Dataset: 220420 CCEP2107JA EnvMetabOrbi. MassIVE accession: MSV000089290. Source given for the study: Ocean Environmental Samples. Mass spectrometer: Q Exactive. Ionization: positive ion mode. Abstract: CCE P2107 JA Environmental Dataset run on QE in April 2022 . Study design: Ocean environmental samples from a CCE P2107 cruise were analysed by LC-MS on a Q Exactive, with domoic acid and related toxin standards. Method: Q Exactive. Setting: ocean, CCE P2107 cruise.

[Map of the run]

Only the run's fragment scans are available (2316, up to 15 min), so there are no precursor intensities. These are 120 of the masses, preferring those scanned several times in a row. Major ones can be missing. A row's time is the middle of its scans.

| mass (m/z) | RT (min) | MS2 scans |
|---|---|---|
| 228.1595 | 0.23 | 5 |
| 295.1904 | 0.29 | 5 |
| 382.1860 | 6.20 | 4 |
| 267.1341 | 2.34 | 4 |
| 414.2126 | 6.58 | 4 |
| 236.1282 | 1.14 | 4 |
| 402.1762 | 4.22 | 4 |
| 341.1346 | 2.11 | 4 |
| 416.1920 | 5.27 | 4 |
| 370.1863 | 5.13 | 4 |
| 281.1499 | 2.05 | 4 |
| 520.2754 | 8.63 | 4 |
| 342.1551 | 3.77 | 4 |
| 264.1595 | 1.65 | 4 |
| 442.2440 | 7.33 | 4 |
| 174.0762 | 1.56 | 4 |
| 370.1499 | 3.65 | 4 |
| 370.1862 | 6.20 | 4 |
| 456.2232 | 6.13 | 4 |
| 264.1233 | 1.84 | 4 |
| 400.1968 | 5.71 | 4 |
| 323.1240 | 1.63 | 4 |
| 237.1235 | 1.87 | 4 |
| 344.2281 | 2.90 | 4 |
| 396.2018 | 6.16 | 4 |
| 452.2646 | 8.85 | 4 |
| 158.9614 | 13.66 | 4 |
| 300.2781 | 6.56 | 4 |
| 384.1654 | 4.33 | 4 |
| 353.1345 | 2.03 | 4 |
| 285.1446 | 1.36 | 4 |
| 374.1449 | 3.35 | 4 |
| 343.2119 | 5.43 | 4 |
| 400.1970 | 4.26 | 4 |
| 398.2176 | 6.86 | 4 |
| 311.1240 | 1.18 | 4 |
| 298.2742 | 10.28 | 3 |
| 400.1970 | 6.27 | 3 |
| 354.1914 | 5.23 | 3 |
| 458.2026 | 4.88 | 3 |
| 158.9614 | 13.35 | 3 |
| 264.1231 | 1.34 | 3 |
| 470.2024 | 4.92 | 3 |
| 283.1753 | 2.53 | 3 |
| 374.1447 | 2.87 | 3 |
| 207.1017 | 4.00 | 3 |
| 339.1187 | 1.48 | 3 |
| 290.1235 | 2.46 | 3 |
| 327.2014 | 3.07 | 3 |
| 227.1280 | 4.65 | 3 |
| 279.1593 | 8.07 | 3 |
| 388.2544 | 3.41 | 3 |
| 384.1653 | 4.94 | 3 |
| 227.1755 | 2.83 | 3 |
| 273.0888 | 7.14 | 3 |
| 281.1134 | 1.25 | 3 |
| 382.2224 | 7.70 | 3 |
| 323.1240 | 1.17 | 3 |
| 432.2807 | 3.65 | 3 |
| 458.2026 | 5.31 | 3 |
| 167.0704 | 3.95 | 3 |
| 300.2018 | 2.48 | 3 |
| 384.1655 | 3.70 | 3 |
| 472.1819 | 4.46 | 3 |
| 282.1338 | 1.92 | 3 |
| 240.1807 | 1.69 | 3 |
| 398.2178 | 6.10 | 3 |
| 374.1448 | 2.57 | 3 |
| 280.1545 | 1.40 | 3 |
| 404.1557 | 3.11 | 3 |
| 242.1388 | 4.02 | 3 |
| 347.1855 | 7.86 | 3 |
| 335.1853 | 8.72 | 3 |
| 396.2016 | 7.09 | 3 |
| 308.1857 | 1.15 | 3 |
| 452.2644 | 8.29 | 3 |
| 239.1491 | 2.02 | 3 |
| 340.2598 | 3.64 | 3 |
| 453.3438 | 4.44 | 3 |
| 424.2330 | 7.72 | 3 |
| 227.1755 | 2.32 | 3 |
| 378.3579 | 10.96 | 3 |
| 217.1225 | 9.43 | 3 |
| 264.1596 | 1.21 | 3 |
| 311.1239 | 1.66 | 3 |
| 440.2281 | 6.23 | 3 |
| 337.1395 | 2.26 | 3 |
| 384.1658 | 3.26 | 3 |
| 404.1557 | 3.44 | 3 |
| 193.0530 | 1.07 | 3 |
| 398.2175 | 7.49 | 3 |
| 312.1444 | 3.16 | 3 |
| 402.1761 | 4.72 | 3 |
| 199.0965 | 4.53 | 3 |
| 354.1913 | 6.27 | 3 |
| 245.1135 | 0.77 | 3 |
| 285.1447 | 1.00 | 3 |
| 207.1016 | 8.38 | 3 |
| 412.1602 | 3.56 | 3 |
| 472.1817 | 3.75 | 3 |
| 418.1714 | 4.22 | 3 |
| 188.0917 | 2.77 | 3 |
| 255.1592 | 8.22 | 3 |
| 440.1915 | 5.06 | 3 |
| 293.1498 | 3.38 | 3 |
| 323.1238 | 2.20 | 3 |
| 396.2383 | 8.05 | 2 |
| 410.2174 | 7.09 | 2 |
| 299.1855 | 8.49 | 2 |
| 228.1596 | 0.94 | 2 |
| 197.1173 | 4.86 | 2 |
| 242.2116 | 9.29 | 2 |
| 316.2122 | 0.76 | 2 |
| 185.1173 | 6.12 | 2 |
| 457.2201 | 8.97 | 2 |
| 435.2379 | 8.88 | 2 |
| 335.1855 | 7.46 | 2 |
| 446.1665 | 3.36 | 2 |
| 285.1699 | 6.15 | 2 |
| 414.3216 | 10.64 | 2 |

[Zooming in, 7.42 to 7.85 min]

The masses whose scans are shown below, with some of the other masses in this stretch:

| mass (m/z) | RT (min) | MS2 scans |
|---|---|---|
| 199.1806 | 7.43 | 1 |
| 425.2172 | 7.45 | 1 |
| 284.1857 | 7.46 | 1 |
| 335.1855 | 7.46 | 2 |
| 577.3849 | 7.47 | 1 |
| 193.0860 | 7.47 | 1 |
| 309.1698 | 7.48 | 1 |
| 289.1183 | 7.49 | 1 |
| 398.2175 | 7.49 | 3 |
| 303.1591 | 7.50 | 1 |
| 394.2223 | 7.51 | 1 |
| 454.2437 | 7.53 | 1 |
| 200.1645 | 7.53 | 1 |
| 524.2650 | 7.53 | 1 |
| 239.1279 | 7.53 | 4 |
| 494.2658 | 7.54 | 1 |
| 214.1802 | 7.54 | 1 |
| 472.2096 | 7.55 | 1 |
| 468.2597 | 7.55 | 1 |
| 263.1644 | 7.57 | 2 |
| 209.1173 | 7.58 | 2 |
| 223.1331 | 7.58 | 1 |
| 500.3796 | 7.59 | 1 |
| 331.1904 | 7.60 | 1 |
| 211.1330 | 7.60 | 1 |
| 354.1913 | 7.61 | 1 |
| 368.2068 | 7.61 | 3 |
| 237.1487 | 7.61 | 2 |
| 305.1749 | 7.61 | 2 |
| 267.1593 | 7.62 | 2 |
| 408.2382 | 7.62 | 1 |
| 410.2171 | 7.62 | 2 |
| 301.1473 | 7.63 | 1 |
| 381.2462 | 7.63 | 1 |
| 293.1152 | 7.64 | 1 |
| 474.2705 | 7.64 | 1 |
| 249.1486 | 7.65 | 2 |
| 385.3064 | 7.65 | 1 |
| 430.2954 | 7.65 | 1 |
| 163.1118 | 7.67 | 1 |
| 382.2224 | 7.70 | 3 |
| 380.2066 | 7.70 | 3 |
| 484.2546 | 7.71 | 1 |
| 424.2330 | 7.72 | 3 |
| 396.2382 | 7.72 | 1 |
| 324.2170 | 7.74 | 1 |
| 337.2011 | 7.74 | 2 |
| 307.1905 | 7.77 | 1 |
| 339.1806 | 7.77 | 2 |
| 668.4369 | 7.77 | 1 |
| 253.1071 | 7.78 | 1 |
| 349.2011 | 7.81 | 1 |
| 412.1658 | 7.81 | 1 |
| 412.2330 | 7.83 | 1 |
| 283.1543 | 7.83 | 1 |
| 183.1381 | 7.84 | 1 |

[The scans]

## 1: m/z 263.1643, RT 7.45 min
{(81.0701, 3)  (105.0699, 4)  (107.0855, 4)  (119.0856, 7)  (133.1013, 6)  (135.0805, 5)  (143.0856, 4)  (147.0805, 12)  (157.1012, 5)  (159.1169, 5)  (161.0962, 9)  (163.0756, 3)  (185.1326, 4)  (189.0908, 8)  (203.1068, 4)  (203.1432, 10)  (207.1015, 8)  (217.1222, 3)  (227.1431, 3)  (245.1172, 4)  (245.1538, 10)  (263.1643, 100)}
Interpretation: Ion formula C16H23O3+; adduct and structure open. (p = 1.00).
Assigned peaks:
  81.0701 C6H9+
  105.0699 C8H9+
  107.0855 C8H11+
  119.0856 C9H11+
  133.1013 C10H13+
  135.0805 C9H11O+
  143.0856 C11H11+
  147.0805 C10H11O+
  157.1012 C12H13+
  159.1169 C12H15+
  161.0962 C11H13O+
  163.0756 C10H11O2+
  185.1326 C14H17+ (loss of C2H6O3)
  189.0908 C12H13O2+ (loss of C4H10O)
  203.1068 C13H15O2+ (loss of C3H8O)
  203.1432 C14H19O+ (loss of C2H4O2)
  207.1015 C12H15O3+ (loss of C4H8)
  217.1222 C14H17O2+ (loss of C2H6O)
  227.1431 C16H19O+ (loss of 2 H2O)
  245.1538 C16H21O2+ (loss of H2O)
  263.1643 precursor

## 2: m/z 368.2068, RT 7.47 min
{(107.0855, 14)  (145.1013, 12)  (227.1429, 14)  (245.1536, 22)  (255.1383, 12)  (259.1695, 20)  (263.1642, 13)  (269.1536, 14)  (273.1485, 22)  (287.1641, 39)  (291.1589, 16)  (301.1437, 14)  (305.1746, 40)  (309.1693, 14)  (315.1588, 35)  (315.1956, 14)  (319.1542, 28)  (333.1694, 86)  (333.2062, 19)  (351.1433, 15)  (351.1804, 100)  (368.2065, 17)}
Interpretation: Ion C19H30NO6+, likely [M+NH4]+ of C19H26O6; structure open. (p = 0.96).
Assigned peaks:
  107.0855 C8H11+
  145.1013 C11H13+
  227.1429 C16H19O+
  245.1536 C16H21O2+
  255.1383 C17H19O2+
  259.1695 C17H23O2+
  263.1642 C16H23O3+
  269.1536 C18H21O2+
  273.1485 C17H21O3+
  287.1641 C18H23O3+
  291.1589 C17H23O4+ (loss of C2H7NO2)
  301.1437 C18H21O4+
  305.1746 C18H25O4+ (loss of CH5NO2)
  309.1693 C17H25O5+ (loss of C2H5NO)
  315.1588 C19H23O4+ (loss of 2 H2O + NH3)
  319.1542 C18H23O5+
  333.1694 C19H25O5+ (loss of H2O + NH3)
  351.1804 C19H27O6+ (loss of NH3)
  368.2065 precursor

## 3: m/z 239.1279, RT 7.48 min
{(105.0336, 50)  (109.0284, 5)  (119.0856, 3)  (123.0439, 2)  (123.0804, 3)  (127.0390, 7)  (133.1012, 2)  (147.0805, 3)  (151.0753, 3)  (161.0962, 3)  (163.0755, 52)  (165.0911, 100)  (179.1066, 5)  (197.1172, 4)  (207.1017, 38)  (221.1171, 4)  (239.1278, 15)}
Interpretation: Ion C13H19O4+, likely [M+H]+ of C13H18O4; structure open. (p = 0.78).
Assigned peaks:
  105.0336 C7H5O+
  109.0284 C6H5O2+
  127.0390 C6H7O3+
  163.0755 C10H11O2+ (loss of C3H8O2)
  165.0911 C10H13O2+ (loss of C3H6O2)
  179.1066 C11H15O2+ (loss of C2H4O2)
  207.1017 C12H15O3+ (loss of CH4O)
  221.1171 C13H17O3+ (loss of H2O)
  239.1278 precursor

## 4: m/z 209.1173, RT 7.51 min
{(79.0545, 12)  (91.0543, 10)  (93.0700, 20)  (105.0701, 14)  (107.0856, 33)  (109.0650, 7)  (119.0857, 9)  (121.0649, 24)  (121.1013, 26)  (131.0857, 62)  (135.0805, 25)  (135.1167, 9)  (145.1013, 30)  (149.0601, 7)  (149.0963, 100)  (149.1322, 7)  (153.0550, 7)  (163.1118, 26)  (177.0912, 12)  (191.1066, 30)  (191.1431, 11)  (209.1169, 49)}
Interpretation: Ion formula C12H17O3+; adduct and structure open. (p = 1.00).
Assigned peaks:
  79.0545 C6H7+
  91.0543 C7H7+
  93.0700 C7H9+
  105.0701 C8H9+
  107.0856 C8H11+
  109.0650 C7H9O+
  119.0857 C9H11+ (loss of C3H6O3)
  121.0649 C8H9O+ (loss of C4H8O2)
  121.1013 C9H13+ (loss of C3H4O3)
  131.0857 C10H11+ (loss of C2H6O3)
  135.0805 C9H11O+ (loss of C3H6O2)
  135.1167 C10H15+ (loss of C2H2O3)
  145.1013 C11H13+ (loss of CH2O2 + H2O)
  149.0601 C9H9O2+ (loss of C3H8O)
  149.0963 C10H13O+ (loss of C2H4O2)
  153.0550 C8H9O3+ (loss of C4H8)
  163.1118 C11H15O+ (loss of CH2O2)
  177.0912 C11H13O2+ (loss of CH4O)
  191.1066 C12H15O2+ (loss of H2O)
  209.1169 precursor

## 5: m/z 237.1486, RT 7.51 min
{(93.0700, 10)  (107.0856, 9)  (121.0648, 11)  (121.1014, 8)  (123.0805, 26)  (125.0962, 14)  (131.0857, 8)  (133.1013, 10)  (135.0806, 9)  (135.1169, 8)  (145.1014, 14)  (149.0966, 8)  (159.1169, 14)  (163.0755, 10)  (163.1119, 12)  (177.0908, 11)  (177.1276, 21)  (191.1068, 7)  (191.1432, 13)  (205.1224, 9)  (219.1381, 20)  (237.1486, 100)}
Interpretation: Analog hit: Walleminone | C=C1CC(O)C(O)C(C)C(=O)CC2C1CC2(C)C | [M+H-H2O]+ | delta +1.9793 | +O -CH2. That gives C14H21O3+. The link is tentative.
Assigned peaks:
  93.0700 C7H9+
  107.0856 C8H11+
  121.0648 C8H9O+
  121.1014 C9H13+
  123.0805 C8H11O+
  125.0962 C8H13O+
  131.0857 C10H11+
  133.1013 C10H13+
  135.0806 C9H11O+
  135.1169 C10H15+
  145.1014 C11H13+ (loss of C3H8O3)
  149.0966 C10H13O+ (loss of C4H8O2)
  159.1169 C12H15+ (loss of C2H6O3)
  163.0755 C10H11O2+ (loss of C4H10O)
  163.1119 C11H15O+ (loss of C3H6O2)
  177.0908 C11H13O2+ (loss of C3H8O)
  177.1276 C12H17O+ (loss of C2H4O2)
  191.1432 C13H19O+ (loss of CH2O2)
  219.1381 C14H19O2+ (loss of H2O)
  237.1486 precursor

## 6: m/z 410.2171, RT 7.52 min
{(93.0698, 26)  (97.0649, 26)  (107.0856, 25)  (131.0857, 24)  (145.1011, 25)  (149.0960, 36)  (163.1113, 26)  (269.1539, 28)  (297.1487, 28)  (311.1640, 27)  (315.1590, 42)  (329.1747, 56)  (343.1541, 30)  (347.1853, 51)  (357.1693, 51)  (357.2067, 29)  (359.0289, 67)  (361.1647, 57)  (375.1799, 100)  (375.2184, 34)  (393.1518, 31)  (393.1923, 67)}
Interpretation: Ion C21H32NO7+, likely [M+NH4]+ of C21H28O7; structure open. (p = 0.96).
Assigned peaks:
  93.0698 C7H9+
  97.0649 C6H9O+
  107.0856 C8H11+
  131.0857 C10H11+
  145.1011 C11H13+
  149.0960 C10H13O+
  163.1113 C11H15O+
  269.1539 C18H21O2+
  297.1487 C19H21O3+
  311.1640 C20H23O3+
  315.1590 C19H23O4+
  329.1747 C20H25O4+
  343.1541 C20H23O5+
  347.1853 C20H27O5+ (loss of CH5NO2)
  357.1693 C21H25O5+ (loss of 2 H2O + NH3)
  361.1647 C20H25O6+
  375.1799 C21H27O6+ (loss of H2O + NH3)
  393.1923 C21H29O7+ (loss of NH3)

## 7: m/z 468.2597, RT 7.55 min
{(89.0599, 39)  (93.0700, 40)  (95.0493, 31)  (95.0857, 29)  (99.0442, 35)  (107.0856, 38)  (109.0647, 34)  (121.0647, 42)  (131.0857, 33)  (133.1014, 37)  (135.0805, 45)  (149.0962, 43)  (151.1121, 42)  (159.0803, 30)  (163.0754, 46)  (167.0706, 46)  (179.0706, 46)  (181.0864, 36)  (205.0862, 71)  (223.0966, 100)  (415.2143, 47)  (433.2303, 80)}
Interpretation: Ion C24H38NO8+, likely [M+NH4]+ of C24H34O8; structure open. (p = 0.96).
Assigned peaks:
  89.0599 C4H9O2+
  93.0700 C7H9+
  95.0493 C6H7O+
  95.0857 C7H11+
  99.0442 C5H7O2+
  107.0856 C8H11+
  109.0647 C7H9O+
  121.0647 C8H9O+
  131.0857 C10H11+
  133.1014 C10H13+
  135.0805 C9H11O+
  149.0962 C10H13O+
  151.1121 C10H15O+
  159.0803 C11H11O+
  163.0754 C10H11O2+
  167.0706 C9H11O3+
  179.0706 C10H11O3+
  181.0864 C10H13O3+
  205.0862 C12H13O3+
  223.0966 C12H15O4+

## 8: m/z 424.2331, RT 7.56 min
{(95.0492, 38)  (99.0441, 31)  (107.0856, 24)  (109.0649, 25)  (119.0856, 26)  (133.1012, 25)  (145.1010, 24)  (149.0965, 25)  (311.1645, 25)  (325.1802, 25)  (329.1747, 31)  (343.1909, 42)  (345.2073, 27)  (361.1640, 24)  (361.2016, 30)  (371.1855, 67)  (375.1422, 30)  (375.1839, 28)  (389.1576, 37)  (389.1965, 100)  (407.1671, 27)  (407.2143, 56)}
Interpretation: Ion C22H34NO7+, likely [M+NH4]+ of C22H30O7; structure open. (p = 0.92).
Assigned peaks:
  95.0492 C6H7O+
  99.0441 C5H7O2+
  107.0856 C8H11+
  109.0649 C7H9O+
  119.0856 C9H11+
  133.1012 C10H13+
  145.1010 C11H13+
  149.0965 C10H13O+
  311.1645 C20H23O3+
  325.1802 C21H25O3+
  329.1747 C20H25O4+
  343.1909 C21H27O4+
  345.2073 C21H29O4+ (loss of CH5NO3)
  361.1640 C20H25O6+
  361.2016 C21H29O5+ (loss of CH5NO2)
  371.1855 C22H27O5+ (loss of 2 H2O + NH3)
  389.1965 C22H29O6+ (loss of H2O + NH3)

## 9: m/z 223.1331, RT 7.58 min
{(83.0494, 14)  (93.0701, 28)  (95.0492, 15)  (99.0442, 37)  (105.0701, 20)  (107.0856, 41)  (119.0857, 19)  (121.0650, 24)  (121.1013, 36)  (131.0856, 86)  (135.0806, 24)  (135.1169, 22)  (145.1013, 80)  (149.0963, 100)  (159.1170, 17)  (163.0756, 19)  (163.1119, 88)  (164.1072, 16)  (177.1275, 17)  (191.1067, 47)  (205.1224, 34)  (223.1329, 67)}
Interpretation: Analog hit: Methyl jasmonate | CCC=CCC1C(=O)CCC1CC(=O)OC | [M+H]+ | delta -2.0157 | -H2. Ion C13H19O3+, neutral C13H18O3. Reads as two fewer hydrogens (one more ring or double bond). The link is tentative.
Assigned peaks:
  83.0494 C5H7O+
  93.0701 C7H9+
  95.0492 C6H7O+
  105.0701 C8H9+
  107.0856 C8H11+
  119.0857 C9H11+
  121.0650 C8H9O+
  121.1013 C9H13+
  131.0856 C10H11+ (loss of C3H8O3)
  145.1013 C11H13+ (loss of C2H6O3)
  149.0963 C10H13O+ (loss of C3H6O2)
  159.1170 C12H15+ (loss of CH2O2 + H2O)
  163.0756 C10H11O2+ (loss of C3H8O)
  163.1119 C11H15O+ (loss of C2H4O2)
  191.1067 C12H15O2+ (loss of CH4O)
  205.1224 C13H17O2+ (loss of H2O)
  223.1329 precursor

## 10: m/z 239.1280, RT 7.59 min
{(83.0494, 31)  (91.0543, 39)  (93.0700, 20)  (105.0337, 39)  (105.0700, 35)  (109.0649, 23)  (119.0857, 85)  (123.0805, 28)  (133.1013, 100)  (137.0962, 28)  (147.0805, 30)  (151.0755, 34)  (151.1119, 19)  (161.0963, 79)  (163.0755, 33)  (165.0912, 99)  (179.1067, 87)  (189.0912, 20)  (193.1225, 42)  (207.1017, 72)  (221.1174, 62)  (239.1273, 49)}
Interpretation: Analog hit: Methyl jasmonate | CCC=CCC1C(=O)CCC1CC(=O)OC | [M+H]+ | delta +13.9793 | +O -H2. Ion C13H19O4+, neutral C13H18O4. Treat the relationship as a lead only.
Assigned peaks:
  83.0494 C5H7O+
  91.0543 C7H7+
  93.0700 C7H9+
  105.0337 C7H5O+
  105.0700 C8H9+
  109.0649 C7H9O+
  119.0857 C9H11+
  123.0805 C8H11O+
  133.1013 C10H13+
  137.0962 C9H13O+
  147.0805 C10H11O+ (loss of C3H8O3)
  151.0755 C9H11O2+ (loss of C4H8O2)
  151.1119 C10H15O+ (loss of C3H4O3)
  161.0963 C11H13O+ (loss of C2H6O3)
  163.0755 C10H11O2+ (loss of C3H8O2)
  165.0912 C10H13O2+ (loss of C3H6O2)
  179.1067 C11H15O2+ (loss of C2H4O2)
  189.0912 C12H13O2+
  193.1225 C12H17O2+ (loss of CH2O2)
  207.1017 C12H15O3+ (loss of CH4O)
  221.1174 C13H17O3+ (loss of H2O)
  239.1273 precursor

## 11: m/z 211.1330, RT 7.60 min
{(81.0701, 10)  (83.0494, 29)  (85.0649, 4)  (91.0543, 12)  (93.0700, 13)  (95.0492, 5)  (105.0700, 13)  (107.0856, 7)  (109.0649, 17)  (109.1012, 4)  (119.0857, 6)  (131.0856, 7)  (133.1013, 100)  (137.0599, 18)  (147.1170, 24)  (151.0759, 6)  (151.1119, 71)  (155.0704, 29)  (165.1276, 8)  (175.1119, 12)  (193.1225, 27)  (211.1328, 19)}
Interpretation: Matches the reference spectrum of Jasmonic acid. Formula C12H18O3, ion [M+H]+, structure CCC=CCC1C(=O)CCC1CC(=O)O.
Assigned peaks:
  81.0701 C6H9+
  83.0494 C5H7O+
  85.0649 C5H9O+
  91.0543 C7H7+
  93.0700 C7H9+
  95.0492 C6H7O+
  105.0700 C8H9+
  107.0856 C8H11+
  109.0649 C7H9O+
  109.1012 C8H13+
  119.0857 C9H11+ (loss of C3H8O3)
  131.0856 C10H11+
  133.1013 C10H13+ (loss of C2H6O3)
  137.0599 C8H9O2+ (loss of C4H10O)
  147.1170 C11H15+ (loss of CH2O2 + H2O)
  151.0759 C9H11O2+ (loss of C3H8O)
  151.1119 C10H15O+ (loss of C2H4O2)
  155.0704 C8H11O3+ (loss of C4H8)
  165.1276 C11H17O+ (loss of CH2O2)
  175.1119 C12H15O+ (loss of 2 H2O)
  193.1225 C12H17O2+ (loss of H2O)
  211.1328 precursor

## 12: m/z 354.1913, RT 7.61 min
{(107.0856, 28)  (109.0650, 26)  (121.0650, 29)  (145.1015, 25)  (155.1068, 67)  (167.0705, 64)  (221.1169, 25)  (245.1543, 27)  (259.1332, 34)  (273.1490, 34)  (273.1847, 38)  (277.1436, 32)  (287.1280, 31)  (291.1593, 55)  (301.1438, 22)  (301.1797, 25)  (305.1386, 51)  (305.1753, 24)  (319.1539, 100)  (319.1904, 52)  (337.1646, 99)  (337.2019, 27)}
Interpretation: Ion C18H28NO6+, likely [M+NH4]+ of C18H24O6; structure open. (p = 0.96).
Assigned peaks:
  107.0856 C8H11+
  109.0650 C7H9O+
  121.0650 C8H9O+
  145.1015 C11H13+
  155.1068 C9H15O2+
  167.0705 C9H11O3+
  221.1169 C13H17O3+
  245.1543 C16H21O2+
  259.1332 C16H19O3+
  273.1490 C17H21O3+
  277.1436 C16H21O4+ (loss of C2H7NO2)
  287.1280 C17H19O4+
  291.1593 C17H23O4+ (loss of CH5NO2)
  301.1438 C18H21O4+ (loss of 2 H2O + NH3)
  305.1386 C17H21O5+
  319.1539 C18H23O5+ (loss of H2O + NH3)
  337.1646 C18H25O6+ (loss of NH3)

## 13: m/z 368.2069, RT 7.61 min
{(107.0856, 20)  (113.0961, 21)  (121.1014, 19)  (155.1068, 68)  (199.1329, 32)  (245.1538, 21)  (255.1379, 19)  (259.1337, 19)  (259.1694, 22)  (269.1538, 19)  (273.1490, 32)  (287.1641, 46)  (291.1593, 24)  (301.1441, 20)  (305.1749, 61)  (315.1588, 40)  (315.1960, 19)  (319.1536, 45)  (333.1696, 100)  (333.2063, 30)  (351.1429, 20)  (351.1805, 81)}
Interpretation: Ion C19H30NO6+, likely [M+NH4]+ of C19H26O6; structure open. (p = 0.96).
Assigned peaks:
  107.0856 C8H11+
  113.0961 C7H13O+
  121.1014 C9H13+
  155.1068 C9H15O2+
  199.1329 C11H19O3+
  245.1538 C16H21O2+
  255.1379 C17H19O2+
  259.1337 C16H19O3+
  259.1694 C17H23O2+
  269.1538 C18H21O2+
  273.1490 C17H21O3+
  287.1641 C18H23O3+
  291.1593 C17H23O4+ (loss of C2H7NO2)
  301.1441 C18H21O4+
  305.1749 C18H25O4+ (loss of CH5NO2)
  315.1588 C19H23O4+ (loss of 2 H2O + NH3)
  319.1536 C18H23O5+
  333.1696 C19H25O5+ (loss of H2O + NH3)
  351.1805 C19H27O6+ (loss of NH3)

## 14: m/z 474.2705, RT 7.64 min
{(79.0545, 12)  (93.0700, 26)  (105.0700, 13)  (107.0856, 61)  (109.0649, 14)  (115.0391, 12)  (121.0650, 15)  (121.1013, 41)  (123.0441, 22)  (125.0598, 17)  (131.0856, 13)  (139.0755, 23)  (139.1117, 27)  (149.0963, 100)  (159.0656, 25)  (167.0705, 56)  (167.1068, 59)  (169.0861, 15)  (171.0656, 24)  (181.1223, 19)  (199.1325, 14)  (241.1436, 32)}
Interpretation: Tentative composition C23H40NO9+. (p = 0.59).
Assigned peaks:
  79.0545 C6H7+
  93.0700 C7H9+
  105.0700 C8H9+
  107.0856 C8H11+
  109.0649 C7H9O+
  115.0391 C5H7O3+
  121.0650 C8H9O+
  121.1013 C9H13+
  123.0441 C7H7O2+
  125.0598 C7H9O2+
  131.0856 C10H11+
  139.0755 C8H11O2+
  139.1117 C9H15O+
  149.0963 C10H13O+
  159.0656 C7H11O4+
  167.0705 C9H11O3+
  167.1068 C10H15O2+
  169.0861 C9H13O3+
  171.0656 C8H11O4+
  181.1223 C11H17O2+
  199.1325 C11H19O3+
  241.1436 C13H21O4+

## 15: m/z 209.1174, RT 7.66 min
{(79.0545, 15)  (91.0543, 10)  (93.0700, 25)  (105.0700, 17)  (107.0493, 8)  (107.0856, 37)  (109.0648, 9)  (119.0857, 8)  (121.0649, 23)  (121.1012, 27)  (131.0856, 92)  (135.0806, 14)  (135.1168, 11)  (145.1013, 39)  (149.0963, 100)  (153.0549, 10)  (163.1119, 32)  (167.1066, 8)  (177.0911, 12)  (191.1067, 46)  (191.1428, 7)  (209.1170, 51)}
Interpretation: Ion formula C12H17O3+; adduct and structure open. (p = 1.00).
Assigned peaks:
  79.0545 C6H7+
  91.0543 C7H7+
  93.0700 C7H9+
  105.0700 C8H9+
  107.0493 C7H7O+
  107.0856 C8H11+
  109.0648 C7H9O+
  119.0857 C9H11+ (loss of C3H6O3)
  121.0649 C8H9O+ (loss of C4H8O2)
  121.1012 C9H13+ (loss of C3H4O3)
  131.0856 C10H11+ (loss of C2H6O3)
  135.0806 C9H11O+ (loss of C3H6O2)
  135.1168 C10H15+ (loss of C2H2O3)
  145.1013 C11H13+ (loss of CH2O2 + H2O)
  149.0963 C10H13O+ (loss of C2H4O2)
  153.0549 C8H9O3+ (loss of C4H8)
  163.1119 C11H15O+ (loss of CH2O2)
  167.1066 C10H15O2+ (loss of C2H2O)
  177.0911 C11H13O2+ (loss of CH4O)
  191.1067 C12H15O2+ (loss of H2O)
  209.1170 precursor

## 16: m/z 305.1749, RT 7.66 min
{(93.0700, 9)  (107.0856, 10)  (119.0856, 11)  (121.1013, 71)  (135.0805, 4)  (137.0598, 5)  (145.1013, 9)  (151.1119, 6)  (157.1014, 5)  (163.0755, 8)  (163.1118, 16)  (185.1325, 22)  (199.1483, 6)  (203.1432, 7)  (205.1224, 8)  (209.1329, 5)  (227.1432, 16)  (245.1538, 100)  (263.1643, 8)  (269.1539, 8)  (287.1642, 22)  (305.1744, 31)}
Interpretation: Ion formula C18H25O4+; adduct and structure open. (p = 1.00).
Assigned peaks:
  93.0700 C7H9+
  107.0856 C8H11+
  119.0856 C9H11+
  121.1013 C9H13+
  135.0805 C9H11O+
  137.0598 C8H9O2+
  145.1013 C11H13+
  151.1119 C10H15O+
  157.1014 C12H13+
  163.0755 C10H11O2+
  163.1118 C11H15O+
  185.1325 C14H17+
  199.1483 C15H19+
  203.1432 C14H19O+
  205.1224 C13H17O2+
  209.1329 C16H17+
  227.1432 C16H19O+ (loss of C2H6O3)
  245.1538 C16H21O2+ (loss of C2H4O2)
  263.1643 C16H23O3+ (loss of C2H2O)
  269.1539 C18H21O2+ (loss of 2 H2O)
  287.1642 C18H23O3+ (loss of H2O)
  305.1744 precursor

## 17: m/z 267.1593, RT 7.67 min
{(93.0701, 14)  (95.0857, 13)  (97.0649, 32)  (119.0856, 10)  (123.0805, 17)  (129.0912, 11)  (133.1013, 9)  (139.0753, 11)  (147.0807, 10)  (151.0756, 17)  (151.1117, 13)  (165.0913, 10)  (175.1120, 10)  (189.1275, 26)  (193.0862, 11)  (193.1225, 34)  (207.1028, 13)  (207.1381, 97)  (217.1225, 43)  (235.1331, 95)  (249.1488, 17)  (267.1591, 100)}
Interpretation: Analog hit: Methyl jasmonate | CCC=CCC1C(=O)CCC1CC(=O)OC | [M+H]+ | delta +42.0106 | +C2H2O. Ion C15H23O4+, neutral C15H22O4. The link is tentative.
Assigned peaks:
  93.0701 C7H9+
  95.0857 C7H11+
  97.0649 C6H9O+
  119.0856 C9H11+
  123.0805 C8H11O+
  133.1013 C10H13+
  139.0753 C8H11O2+
  147.0807 C10H11O+
  151.0756 C9H11O2+
  151.1117 C10H15O+
  165.0913 C10H13O2+
  175.1120 C12H15O+ (loss of C3H8O3)
  189.1275 C13H17O+ (loss of C2H6O3)
  193.0862 C11H13O3+ (loss of C4H10O)
  193.1225 C12H17O2+ (loss of C3H6O2)
  207.1381 C13H19O2+ (loss of C2H4O2)
  217.1225 C14H17O2+
  235.1331 C14H19O3+ (loss of CH4O)
  249.1488 C15H21O3+ (loss of H2O)
  267.1591 precursor

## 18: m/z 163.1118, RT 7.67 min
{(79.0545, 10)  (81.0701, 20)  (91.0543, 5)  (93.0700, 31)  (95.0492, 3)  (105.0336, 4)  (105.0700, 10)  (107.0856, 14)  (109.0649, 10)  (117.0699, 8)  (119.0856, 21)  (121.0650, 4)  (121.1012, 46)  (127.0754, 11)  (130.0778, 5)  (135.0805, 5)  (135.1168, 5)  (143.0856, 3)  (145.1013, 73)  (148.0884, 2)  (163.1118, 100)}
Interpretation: Ion formula C11H15O+; adduct and structure open. (p = 1.00).
Assigned peaks:
  79.0545 C6H7+ (loss of C5H8O)
  81.0701 C6H9+ (loss of C5H6O)
  91.0543 C7H7+ (loss of C4H8O)
  93.0700 C7H9+ (loss of C4H6O)
  95.0492 C6H7O+ (loss of C5H8)
  105.0336 C7H5O+ (loss of C4H10)
  105.0700 C8H9+ (loss of C3H6O)
  107.0856 C8H11+ (loss of C3H4O)
  109.0649 C7H9O+ (loss of C4H6)
  117.0699 C9H9+ (loss of C2H6O)
  119.0856 C9H11+ (loss of C2H4O)
  121.0650 C8H9O+ (loss of C3H6)
  121.1012 C9H13+ (loss of C2H2O)
  135.0805 C9H11O+ (loss of C2H4)
  135.1168 C10H15+ (loss of CO)
  145.1013 C11H13+ (loss of H2O)
  163.1118 precursor

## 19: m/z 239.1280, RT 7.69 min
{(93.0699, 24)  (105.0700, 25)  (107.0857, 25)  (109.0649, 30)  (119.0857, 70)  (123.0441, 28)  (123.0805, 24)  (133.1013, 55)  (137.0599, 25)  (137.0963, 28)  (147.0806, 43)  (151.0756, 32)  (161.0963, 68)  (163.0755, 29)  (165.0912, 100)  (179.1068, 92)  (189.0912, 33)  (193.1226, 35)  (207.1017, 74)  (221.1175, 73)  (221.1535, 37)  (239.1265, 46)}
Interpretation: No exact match. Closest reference: Methyl jasmonate, CCC=CCC1C(=O)CCC1CC(=O)OC ([M+H]+ 225.1485), shifted by +13.9793 (+O -H2). Ion C13H19O4+, neutral C13H18O4. The formula is firmer than the structure.
Assigned peaks:
  93.0699 C7H9+
  105.0700 C8H9+
  107.0857 C8H11+
  109.0649 C7H9O+
  119.0857 C9H11+
  123.0441 C7H7O2+
  123.0805 C8H11O+
  133.1013 C10H13+
  137.0599 C8H9O2+
  137.0963 C9H13O+
  147.0806 C10H11O+ (loss of C3H8O3)
  151.0756 C9H11O2+ (loss of C4H8O2)
  161.0963 C11H13O+ (loss of C2H6O3)
  163.0755 C10H11O2+ (loss of C3H8O2)
  165.0912 C10H13O2+ (loss of C3H6O2)
  179.1068 C11H15O2+ (loss of C2H4O2)
  189.0912 C12H13O2+
  193.1226 C12H17O2+ (loss of CH2O2)
  207.1017 C12H15O3+ (loss of CH4O)
  221.1175 C13H17O3+ (loss of H2O)
  239.1265 precursor

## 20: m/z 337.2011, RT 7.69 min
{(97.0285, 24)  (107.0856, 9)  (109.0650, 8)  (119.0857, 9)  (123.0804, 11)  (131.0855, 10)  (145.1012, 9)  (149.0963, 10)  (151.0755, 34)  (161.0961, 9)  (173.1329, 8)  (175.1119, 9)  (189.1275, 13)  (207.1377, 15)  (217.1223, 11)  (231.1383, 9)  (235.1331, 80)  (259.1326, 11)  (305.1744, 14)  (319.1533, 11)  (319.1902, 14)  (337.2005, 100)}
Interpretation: Ion formula C19H29O5+; adduct and structure open. (p = 1.00).
Assigned peaks:
  97.0285 C5H5O2+
  107.0856 C8H11+
  109.0650 C7H9O+
  119.0857 C9H11+
  123.0804 C8H11O+
  131.0855 C10H11+
  145.1012 C11H13+
  149.0963 C10H13O+
  151.0755 C9H11O2+
  161.0961 C11H13O+
  173.1329 C13H17+
  175.1119 C12H15O+
  189.1275 C13H17O+
  207.1377 C13H19O2+
  217.1223 C14H17O2+
  231.1383 C15H19O2+
  235.1331 C14H19O3+
  259.1326 C16H19O3+
  305.1744 C18H25O4+ (loss of CH4O)
  319.1902 C19H27O4+ (loss of H2O)
  337.2005 precursor

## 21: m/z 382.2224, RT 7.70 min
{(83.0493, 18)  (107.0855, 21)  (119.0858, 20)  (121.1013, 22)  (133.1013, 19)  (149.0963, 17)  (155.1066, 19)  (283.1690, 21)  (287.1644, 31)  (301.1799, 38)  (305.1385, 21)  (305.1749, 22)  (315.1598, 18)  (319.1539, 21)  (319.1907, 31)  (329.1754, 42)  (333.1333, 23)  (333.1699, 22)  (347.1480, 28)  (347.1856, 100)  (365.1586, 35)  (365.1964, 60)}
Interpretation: Ion C20H32NO6+, likely [M+NH4]+ of C20H28O6; structure open. (p = 0.96).
Assigned peaks:
  83.0493 C5H7O+
  107.0855 C8H11+
  119.0858 C9H11+
  121.1013 C9H13+
  133.1013 C10H13+
  149.0963 C10H13O+
  155.1066 C9H15O2+
  283.1690 C19H23O2+
  287.1644 C18H23O3+
  301.1799 C19H25O3+
  305.1385 C17H21O5+
  305.1749 C18H25O4+ (loss of C2H7NO2)
  315.1598 C19H23O4+
  319.1539 C18H23O5+
  319.1907 C19H27O4+ (loss of CH5NO2)
  329.1754 C20H25O4+ (loss of 2 H2O + NH3)
  333.1699 C19H25O5+
  347.1856 C20H27O5+ (loss of H2O + NH3)
  365.1964 C20H29O6+ (loss of NH3)

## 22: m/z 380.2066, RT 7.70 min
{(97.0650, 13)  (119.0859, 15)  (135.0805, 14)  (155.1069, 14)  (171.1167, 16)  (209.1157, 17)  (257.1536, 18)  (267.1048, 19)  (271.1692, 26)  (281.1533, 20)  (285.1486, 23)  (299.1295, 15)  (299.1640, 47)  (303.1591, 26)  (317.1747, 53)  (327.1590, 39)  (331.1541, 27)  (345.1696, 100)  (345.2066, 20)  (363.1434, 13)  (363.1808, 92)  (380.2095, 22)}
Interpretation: Ion C20H30NO6+, likely [M+NH4]+ of C20H26O6; structure open. (p = 0.95).
Assigned peaks:
  97.0650 C6H9O+
  119.0859 C9H11+
  135.0805 C9H11O+
  155.1069 C9H15O2+
  171.1167 C13H15+
  257.1536 C17H21O2+
  271.1692 C18H23O2+
  281.1533 C19H21O2+
  285.1486 C18H21O3+
  299.1640 C19H23O3+
  303.1591 C18H23O4+ (loss of C2H7NO2)
  317.1747 C19H25O4+ (loss of CH5NO2)
  327.1590 C20H23O4+ (loss of 2 H2O + NH3)
  331.1541 C19H23O5+
  345.1696 C20H25O5+ (loss of H2O + NH3)
  363.1808 C20H27O6+ (loss of NH3)
  380.2095 precursor

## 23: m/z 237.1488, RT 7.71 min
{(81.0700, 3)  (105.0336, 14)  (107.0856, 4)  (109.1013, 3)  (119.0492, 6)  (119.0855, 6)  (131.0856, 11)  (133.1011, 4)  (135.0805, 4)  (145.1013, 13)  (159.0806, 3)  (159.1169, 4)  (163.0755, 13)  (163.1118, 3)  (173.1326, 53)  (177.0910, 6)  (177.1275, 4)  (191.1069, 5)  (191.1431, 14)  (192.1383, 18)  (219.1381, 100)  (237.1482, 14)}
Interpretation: Ion C14H21O3+, likely [M+H]+ of C14H20O3; structure open. (p = 0.96).
Assigned peaks:
  105.0336 C7H5O+
  107.0856 C8H11+
  119.0492 C8H7O+
  119.0855 C9H11+
  131.0856 C10H11+
  135.0805 C9H11O+
  145.1013 C11H13+ (loss of C3H8O3)
  159.1169 C12H15+ (loss of C2H6O3)
  163.0755 C10H11O2+ (loss of C4H10O)
  173.1326 C13H17+ (loss of CH2O2 + H2O)
  177.0910 C11H13O2+ (loss of C3H8O)
  191.1069 C12H15O2+ (loss of C2H6O)
  191.1431 C13H19O+ (loss of CH2O2)
  219.1381 C14H19O2+ (loss of H2O)
  237.1482 precursor

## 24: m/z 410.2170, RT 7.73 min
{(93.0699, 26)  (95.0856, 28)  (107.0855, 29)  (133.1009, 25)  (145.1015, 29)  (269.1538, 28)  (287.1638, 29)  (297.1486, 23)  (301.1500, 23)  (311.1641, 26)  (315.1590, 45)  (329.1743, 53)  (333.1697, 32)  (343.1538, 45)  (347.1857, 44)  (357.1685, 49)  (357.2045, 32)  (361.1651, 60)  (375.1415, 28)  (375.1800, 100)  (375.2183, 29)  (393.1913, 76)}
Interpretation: Ion C21H32NO7+, likely [M+NH4]+ of C21H28O7; structure open. (p = 0.96).
Assigned peaks:
  93.0699 C7H9+
  95.0856 C7H11+
  107.0855 C8H11+
  133.1009 C10H13+
  145.1015 C11H13+
  269.1538 C18H21O2+
  287.1638 C18H23O3+
  297.1486 C19H21O3+
  311.1641 C20H23O3+
  315.1590 C19H23O4+
  329.1743 C20H25O4+
  333.1697 C19H25O5+ (loss of C2H7NO2)
  343.1538 C20H23O5+
  347.1857 C20H27O5+ (loss of CH5NO2)
  361.1651 C20H25O6+
  375.1800 C21H27O6+ (loss of H2O + NH3)
  393.1913 C21H29O7+ (loss of NH3)

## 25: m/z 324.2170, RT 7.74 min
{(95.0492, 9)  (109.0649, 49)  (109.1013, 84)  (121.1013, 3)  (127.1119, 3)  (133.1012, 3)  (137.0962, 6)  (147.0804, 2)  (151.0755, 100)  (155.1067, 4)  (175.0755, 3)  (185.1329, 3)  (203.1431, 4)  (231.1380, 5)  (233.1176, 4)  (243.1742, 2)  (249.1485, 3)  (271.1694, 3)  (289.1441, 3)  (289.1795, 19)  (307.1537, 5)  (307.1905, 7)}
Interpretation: Ion formula C18H30NO4+; adduct and structure open. (p = 1.00).
Assigned peaks:
  95.0492 C6H7O+
  109.0649 C7H9O+
  109.1013 C8H13+
  137.0962 C9H13O+
  151.0755 C9H11O2+
  231.1380 C15H19O2+
  289.1795 C18H25O3+ (loss of H2O + NH3)
  307.1905 C18H27O4+ (loss of NH3)

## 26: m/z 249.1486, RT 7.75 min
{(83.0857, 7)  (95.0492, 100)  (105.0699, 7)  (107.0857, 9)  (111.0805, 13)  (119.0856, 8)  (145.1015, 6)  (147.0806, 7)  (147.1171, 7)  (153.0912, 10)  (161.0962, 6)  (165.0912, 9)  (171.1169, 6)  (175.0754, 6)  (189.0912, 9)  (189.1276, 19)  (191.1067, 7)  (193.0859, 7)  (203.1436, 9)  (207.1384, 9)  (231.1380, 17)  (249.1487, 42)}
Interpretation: Ion formula C15H21O3+; adduct and structure open. (p = 1.00).
Assigned peaks:
  83.0857 C6H11+
  95.0492 C6H7O+
  105.0699 C8H9+
  107.0857 C8H11+
  111.0805 C7H11O+
  119.0856 C9H11+
  145.1015 C11H13+
  147.0806 C10H11O+
  147.1171 C11H15+
  153.0912 C9H13O2+ (loss of C6H8O)
  161.0962 C11H13O+ (loss of C4H8O2)
  165.0912 C10H13O2+ (loss of C5H8O)
  171.1169 C13H15+ (loss of C2H6O3)
  175.0754 C11H11O2+ (loss of C4H10O)
  189.0912 C12H13O2+ (loss of C3H8O)
  189.1276 C13H17O+ (loss of C2H4O2)
  191.1067 C12H15O2+ (loss of C3H6O)
  193.0859 C11H13O3+ (loss of C4H8)
  203.1436 C14H19O+ (loss of CH2O2)
  207.1384 C13H19O2+ (loss of C2H2O)
  231.1380 C15H19O2+ (loss of H2O)
  249.1487 precursor

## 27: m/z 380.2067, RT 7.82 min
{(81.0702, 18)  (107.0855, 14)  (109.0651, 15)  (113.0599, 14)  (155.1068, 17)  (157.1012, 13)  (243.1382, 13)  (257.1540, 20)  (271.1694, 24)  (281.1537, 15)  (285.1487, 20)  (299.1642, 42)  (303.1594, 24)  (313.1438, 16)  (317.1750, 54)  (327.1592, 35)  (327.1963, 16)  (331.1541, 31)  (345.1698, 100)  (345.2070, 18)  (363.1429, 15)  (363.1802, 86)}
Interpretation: Ion C20H30NO6+, likely [M+NH4]+ of C20H26O6; structure open. (p = 0.95).
Assigned peaks:
  81.0702 C6H9+
  107.0855 C8H11+
  109.0651 C7H9O+
  113.0599 C6H9O2+
  155.1068 C9H15O2+
  157.1012 C12H13+
  243.1382 C16H19O2+
  257.1540 C17H21O2+
  271.1694 C18H23O2+
  281.1537 C19H21O2+
  285.1487 C18H21O3+
  299.1642 C19H23O3+
  303.1594 C18H23O4+ (loss of C2H7NO2)
  313.1438 C19H21O4+
  317.1750 C19H25O4+ (loss of CH5NO2)
  327.1592 C20H23O4+ (loss of 2 H2O + NH3)
  331.1541 C19H23O5+
  345.1698 C20H25O5+ (loss of H2O + NH3)
  363.1802 C20H27O6+ (loss of NH3)

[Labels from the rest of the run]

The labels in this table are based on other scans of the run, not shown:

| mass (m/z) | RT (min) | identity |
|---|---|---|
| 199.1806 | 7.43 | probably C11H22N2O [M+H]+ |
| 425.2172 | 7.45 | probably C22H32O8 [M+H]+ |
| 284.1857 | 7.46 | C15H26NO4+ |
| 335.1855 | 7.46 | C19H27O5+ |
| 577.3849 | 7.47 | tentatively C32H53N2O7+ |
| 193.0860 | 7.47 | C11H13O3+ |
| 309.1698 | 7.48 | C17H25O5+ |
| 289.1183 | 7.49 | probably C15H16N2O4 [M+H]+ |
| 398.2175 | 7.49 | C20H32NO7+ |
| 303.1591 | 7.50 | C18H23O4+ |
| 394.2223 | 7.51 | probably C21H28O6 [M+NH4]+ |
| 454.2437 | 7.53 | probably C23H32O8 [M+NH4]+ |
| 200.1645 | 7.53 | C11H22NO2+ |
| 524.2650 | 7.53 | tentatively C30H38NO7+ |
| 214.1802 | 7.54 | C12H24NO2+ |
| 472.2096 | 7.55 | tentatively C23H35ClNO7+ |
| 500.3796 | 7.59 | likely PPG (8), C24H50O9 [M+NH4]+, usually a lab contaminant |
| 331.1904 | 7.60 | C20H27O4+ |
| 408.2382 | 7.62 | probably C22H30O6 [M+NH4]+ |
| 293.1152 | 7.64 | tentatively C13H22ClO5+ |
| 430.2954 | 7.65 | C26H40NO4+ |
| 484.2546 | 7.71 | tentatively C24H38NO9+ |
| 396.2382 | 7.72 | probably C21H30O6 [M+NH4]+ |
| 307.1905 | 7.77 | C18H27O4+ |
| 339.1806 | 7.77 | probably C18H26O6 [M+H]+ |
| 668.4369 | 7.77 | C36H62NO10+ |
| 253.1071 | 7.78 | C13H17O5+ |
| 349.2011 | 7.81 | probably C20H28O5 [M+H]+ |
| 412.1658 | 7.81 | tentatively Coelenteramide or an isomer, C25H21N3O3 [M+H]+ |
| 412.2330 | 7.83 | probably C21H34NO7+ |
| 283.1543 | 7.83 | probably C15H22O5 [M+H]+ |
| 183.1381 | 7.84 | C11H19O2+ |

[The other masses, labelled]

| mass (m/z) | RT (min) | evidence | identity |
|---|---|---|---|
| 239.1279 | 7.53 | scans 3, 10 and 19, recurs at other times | probably C13H18O4 [M+H]+ (perhaps background, or a peak's tail) |
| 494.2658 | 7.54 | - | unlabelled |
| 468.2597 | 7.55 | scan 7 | probably C24H34O8 [M+NH4]+ |
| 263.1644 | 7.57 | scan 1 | C16H23O3+ |
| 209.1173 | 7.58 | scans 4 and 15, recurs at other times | C12H17O3+ (perhaps background, or a peak's tail) |
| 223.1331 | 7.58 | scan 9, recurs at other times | probably C13H18O3 [M+H]+ (perhaps background, or a peak's tail) |
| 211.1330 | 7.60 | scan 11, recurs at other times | putatively Jasmonic acid, C12H18O3 [M+H]+ (perhaps background, or a peak's tail) |
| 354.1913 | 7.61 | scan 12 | probably C18H24O6 [M+NH4]+ |
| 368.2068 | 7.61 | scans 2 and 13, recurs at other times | probably C19H26O6 [M+NH4]+ (perhaps background, or a peak's tail) |
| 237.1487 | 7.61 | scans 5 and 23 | probably C14H20O3 [M+H]+ |
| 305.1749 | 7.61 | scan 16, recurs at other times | C18H25O4+ (perhaps background, or a peak's tail) |
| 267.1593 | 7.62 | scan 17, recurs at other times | probably C15H22O4 [M+H]+ (perhaps background, or a peak's tail) |
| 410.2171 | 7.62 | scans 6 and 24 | probably C21H28O7 [M+NH4]+ |
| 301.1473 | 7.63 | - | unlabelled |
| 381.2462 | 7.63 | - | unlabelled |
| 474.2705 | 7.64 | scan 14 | tentatively C23H40NO9+ |
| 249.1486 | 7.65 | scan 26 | C15H21O3+ |
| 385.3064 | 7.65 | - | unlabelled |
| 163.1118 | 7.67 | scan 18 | C11H15O+ |
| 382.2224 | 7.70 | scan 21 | probably C20H28O6 [M+NH4]+ |
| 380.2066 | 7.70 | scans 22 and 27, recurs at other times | probably C20H26O6 [M+NH4]+ (perhaps background, or a peak's tail) |
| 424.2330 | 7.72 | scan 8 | probably C22H30O7 [M+NH4]+ |
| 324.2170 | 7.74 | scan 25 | C18H30NO4+ |
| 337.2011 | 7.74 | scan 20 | C19H29O5+ |